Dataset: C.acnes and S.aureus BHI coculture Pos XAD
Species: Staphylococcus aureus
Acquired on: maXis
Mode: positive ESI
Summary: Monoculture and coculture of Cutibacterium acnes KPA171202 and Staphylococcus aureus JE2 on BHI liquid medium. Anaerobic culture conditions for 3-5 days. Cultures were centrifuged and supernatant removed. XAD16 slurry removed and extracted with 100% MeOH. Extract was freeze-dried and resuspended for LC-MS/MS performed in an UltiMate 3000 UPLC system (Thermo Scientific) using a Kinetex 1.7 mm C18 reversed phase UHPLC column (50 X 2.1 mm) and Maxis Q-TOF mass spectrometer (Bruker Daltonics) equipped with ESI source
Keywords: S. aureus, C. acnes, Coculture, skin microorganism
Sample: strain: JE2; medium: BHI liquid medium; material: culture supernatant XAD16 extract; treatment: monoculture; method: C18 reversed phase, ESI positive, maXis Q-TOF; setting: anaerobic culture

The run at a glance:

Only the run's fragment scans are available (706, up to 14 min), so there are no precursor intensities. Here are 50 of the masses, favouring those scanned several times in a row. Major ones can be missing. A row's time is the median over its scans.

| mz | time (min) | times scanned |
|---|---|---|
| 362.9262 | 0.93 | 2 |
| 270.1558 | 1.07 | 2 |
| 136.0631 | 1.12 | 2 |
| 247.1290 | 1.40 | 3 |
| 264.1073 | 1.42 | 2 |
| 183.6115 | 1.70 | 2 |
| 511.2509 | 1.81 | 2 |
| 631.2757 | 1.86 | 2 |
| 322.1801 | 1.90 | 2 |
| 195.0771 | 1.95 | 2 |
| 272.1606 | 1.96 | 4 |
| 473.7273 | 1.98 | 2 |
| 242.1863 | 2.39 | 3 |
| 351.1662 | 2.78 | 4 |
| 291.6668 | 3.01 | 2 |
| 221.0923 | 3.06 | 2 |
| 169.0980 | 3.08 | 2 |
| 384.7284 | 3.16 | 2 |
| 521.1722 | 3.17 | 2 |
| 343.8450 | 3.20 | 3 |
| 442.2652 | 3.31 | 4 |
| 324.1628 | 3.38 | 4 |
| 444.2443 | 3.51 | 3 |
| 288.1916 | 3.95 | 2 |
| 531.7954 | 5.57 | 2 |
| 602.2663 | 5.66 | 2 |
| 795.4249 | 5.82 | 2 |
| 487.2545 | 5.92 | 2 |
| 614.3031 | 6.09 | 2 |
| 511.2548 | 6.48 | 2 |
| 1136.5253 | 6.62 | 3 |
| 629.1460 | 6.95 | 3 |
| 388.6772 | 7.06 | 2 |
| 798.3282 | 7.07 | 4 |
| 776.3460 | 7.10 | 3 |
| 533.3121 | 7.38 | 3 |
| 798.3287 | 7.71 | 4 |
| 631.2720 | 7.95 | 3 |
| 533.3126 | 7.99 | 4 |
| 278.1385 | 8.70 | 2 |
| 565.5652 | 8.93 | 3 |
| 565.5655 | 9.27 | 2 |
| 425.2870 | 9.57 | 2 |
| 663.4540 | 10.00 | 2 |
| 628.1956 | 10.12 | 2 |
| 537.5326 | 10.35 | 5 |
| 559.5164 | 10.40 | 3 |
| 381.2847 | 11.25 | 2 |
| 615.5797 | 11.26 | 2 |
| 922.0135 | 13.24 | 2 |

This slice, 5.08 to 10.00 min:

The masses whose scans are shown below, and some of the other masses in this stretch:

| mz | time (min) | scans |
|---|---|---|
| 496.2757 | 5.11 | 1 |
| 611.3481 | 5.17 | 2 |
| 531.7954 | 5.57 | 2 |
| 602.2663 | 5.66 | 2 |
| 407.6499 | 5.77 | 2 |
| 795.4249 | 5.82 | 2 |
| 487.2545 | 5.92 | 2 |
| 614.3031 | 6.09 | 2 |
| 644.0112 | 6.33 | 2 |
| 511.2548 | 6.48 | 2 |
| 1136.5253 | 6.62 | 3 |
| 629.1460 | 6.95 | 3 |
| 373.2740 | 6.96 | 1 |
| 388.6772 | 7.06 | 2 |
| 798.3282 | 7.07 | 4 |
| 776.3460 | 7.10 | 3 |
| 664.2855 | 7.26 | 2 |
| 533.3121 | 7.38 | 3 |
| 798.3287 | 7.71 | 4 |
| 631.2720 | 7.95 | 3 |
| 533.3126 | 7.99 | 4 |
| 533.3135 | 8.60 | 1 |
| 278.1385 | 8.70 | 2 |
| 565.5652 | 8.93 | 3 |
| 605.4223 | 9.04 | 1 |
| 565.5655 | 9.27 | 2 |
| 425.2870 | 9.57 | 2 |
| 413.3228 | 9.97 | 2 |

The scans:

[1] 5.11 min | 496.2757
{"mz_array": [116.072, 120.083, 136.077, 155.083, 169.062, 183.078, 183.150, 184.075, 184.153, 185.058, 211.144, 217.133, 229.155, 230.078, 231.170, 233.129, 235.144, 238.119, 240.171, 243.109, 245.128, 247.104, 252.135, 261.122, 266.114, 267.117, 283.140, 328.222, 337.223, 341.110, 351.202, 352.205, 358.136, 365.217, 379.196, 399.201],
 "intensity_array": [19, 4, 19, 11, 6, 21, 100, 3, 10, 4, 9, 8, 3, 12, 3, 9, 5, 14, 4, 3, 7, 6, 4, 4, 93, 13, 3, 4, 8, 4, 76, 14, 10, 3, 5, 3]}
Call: C23H38N5O7+; most likely C23H37N5O7 as [M+H]+. No structure assigned. (p = 0.96). Class: Polypeptides.
Possible structures for C23H37N5O7 [M+H]+ (probability):
CCC(C)C(NC(=O)C1CCCN1C(=O)CNC(=O)C1CCC(=O)N1)C(=O)NC(C(=O)O)C(C)C (in silico), p=15%
CC(C)CC(NC(=O)C1CCCN1C(=O)CNC(=O)C1CCC(=O)N1)C(=O)NC(C(=O)O)C(C)C (in silico), p=4%
not listed, p=81%
Peak assignments:
183.078: C11H9N3+•
211.144: C11H19N2O2+
217.133: C13H17N2O+
233.129: C13H17N2O2+
235.144: C13H19N2O2+
238.119: C11H16N3O3+
245.128: C14H17N2O2+
247.104: C8H15N4O5+
266.114: C12H16N3O4+
337.223: C17H29N4O3+
351.202: C17H27N4O4+
358.136: C13H20N5O7+
379.196: C18H27N4O5+

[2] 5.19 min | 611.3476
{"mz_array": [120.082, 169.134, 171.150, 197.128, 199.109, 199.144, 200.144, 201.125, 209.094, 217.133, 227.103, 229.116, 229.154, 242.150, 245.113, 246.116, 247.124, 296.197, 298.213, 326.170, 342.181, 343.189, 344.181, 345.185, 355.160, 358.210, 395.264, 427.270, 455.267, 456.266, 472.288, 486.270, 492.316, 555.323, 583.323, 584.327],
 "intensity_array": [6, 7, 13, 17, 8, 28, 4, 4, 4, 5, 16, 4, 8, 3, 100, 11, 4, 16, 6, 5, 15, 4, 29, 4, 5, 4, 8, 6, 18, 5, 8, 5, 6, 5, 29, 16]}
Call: Small ions: 171.150 C9H19N2O+, 169.134 C9H17N2O+.

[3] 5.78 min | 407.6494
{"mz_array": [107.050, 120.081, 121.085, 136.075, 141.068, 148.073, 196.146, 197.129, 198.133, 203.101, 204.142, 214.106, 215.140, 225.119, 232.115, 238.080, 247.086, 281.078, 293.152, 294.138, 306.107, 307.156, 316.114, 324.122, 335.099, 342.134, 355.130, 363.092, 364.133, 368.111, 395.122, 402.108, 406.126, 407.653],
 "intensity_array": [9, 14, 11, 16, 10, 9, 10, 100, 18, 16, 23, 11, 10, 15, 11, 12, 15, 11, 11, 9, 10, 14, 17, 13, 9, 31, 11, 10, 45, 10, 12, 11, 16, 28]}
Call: Small ions: 121.085 C5H13O3+, 120.081 C8H10N+.

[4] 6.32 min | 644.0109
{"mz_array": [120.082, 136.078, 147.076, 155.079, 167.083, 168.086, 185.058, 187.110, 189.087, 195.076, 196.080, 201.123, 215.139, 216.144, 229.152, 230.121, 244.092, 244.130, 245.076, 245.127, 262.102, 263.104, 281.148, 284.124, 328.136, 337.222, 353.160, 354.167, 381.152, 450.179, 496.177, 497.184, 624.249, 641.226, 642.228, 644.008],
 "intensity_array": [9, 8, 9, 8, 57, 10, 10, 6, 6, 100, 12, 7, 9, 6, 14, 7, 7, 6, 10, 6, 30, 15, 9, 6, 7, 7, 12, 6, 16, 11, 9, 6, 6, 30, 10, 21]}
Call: Tentative composition C23H19BrN9O5S2+.

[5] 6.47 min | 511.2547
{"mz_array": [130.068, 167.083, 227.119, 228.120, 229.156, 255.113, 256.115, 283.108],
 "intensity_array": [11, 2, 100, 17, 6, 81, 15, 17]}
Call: C27H35N4O6+; most likely C27H34N4O6 as [M+H]+. No structure assigned.

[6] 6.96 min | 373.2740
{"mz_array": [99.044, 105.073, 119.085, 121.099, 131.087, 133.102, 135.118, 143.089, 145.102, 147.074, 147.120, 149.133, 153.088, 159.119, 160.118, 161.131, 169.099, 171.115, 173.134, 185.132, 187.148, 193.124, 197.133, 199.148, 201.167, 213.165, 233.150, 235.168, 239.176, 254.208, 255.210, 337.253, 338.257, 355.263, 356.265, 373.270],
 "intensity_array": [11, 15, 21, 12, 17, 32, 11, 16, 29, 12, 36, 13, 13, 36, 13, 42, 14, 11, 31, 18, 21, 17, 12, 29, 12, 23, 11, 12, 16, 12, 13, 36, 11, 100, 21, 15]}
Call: The ion is C24H37O3+. This scan alone may not settle the call.

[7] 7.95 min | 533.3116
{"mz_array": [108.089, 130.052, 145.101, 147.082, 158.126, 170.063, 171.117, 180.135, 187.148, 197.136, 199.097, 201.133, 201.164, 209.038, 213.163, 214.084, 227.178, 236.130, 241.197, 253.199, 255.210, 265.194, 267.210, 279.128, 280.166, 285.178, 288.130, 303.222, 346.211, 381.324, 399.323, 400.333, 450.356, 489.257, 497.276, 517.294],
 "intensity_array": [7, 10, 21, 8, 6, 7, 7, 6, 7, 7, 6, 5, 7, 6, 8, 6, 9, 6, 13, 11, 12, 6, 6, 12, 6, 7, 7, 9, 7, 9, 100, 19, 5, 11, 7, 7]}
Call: The ion is C27H49O8S+. This scan alone may not settle the call. Some main peaks are unassigned, so the spectrum may be mixed.

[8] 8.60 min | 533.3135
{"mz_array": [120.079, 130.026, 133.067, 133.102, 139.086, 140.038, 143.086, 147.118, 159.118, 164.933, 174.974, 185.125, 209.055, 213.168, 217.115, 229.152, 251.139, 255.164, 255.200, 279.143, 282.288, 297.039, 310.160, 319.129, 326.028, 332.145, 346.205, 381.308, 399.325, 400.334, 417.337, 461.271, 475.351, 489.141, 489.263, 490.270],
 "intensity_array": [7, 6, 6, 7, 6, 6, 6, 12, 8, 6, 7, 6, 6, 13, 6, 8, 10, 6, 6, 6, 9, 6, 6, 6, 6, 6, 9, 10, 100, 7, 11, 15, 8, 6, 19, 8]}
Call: Small ions: 143.086 C11H11+, 133.102 C10H13+.

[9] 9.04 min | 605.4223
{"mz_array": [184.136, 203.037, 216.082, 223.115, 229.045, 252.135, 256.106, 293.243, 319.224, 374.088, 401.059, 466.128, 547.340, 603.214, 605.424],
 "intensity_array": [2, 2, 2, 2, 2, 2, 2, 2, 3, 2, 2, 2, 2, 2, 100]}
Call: Likely Polidocanol, CCCCCCCCCCCCOCCOCCOCCOCCOCCOCCOCCOCCOCCO or a close isomer (C30H62O10, [M+Na]+). This ion alone may not settle the call. (p = 0.84).
Peak assignments:
223.115: C9H19O6+
252.135: C14H20O4+•
293.243: C17H34NaO2+
547.340: C26H52NaO10+ loss of C4H10
605.424: C30H62NaO10+ precursor

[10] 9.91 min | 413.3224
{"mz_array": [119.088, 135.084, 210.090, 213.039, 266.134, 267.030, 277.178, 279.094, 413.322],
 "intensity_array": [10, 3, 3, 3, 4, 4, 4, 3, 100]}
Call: Tentative composition C22H46NaO5+. This ion alone may not settle the call.

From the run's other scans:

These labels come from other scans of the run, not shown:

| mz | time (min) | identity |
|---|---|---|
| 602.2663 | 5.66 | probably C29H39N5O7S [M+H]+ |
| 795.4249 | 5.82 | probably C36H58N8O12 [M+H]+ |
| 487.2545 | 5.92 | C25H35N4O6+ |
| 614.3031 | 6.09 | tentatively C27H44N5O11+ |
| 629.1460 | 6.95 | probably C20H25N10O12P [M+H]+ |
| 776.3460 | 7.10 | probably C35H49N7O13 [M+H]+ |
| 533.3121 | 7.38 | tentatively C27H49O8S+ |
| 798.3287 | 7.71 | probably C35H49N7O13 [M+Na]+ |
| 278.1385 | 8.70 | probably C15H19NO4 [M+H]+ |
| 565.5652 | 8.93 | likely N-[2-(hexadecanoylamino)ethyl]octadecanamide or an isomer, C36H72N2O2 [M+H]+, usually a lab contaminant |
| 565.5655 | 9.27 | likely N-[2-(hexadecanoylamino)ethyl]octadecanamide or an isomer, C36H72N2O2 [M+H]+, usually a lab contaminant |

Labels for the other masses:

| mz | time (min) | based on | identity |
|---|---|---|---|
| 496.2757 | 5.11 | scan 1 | probably C23H37N5O7 [M+H]+ |
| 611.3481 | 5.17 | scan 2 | unlabelled |
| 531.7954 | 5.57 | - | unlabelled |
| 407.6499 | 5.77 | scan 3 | unlabelled |
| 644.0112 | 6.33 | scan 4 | tentatively C23H19BrN9O5S2+ |
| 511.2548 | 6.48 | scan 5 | probably C27H34N4O6 [M+H]+ |
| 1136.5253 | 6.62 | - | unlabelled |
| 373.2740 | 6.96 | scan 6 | probably C24H37O3+ |
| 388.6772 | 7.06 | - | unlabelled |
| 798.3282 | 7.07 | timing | probably [M+Na]+ of the molecule that gives 776.3460 (C35H49N7O13) |
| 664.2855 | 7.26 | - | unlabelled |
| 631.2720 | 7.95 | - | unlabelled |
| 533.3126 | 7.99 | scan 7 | probably C27H49O8S+ (the spectrum may be mixed) |
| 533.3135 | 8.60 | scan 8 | unlabelled |
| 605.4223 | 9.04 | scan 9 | likely Polidocanol or an isomer, C30H62O10 [M+Na]+, usually a lab contaminant |
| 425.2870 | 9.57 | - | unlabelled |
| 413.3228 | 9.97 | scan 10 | tentatively C22H46NaO5+ |

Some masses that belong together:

- At 7.10 min, 2 masses probably come from one molecule, C35H49N7O13: 776.3460 [M+H]+ and 798.3282 [M+Na]+.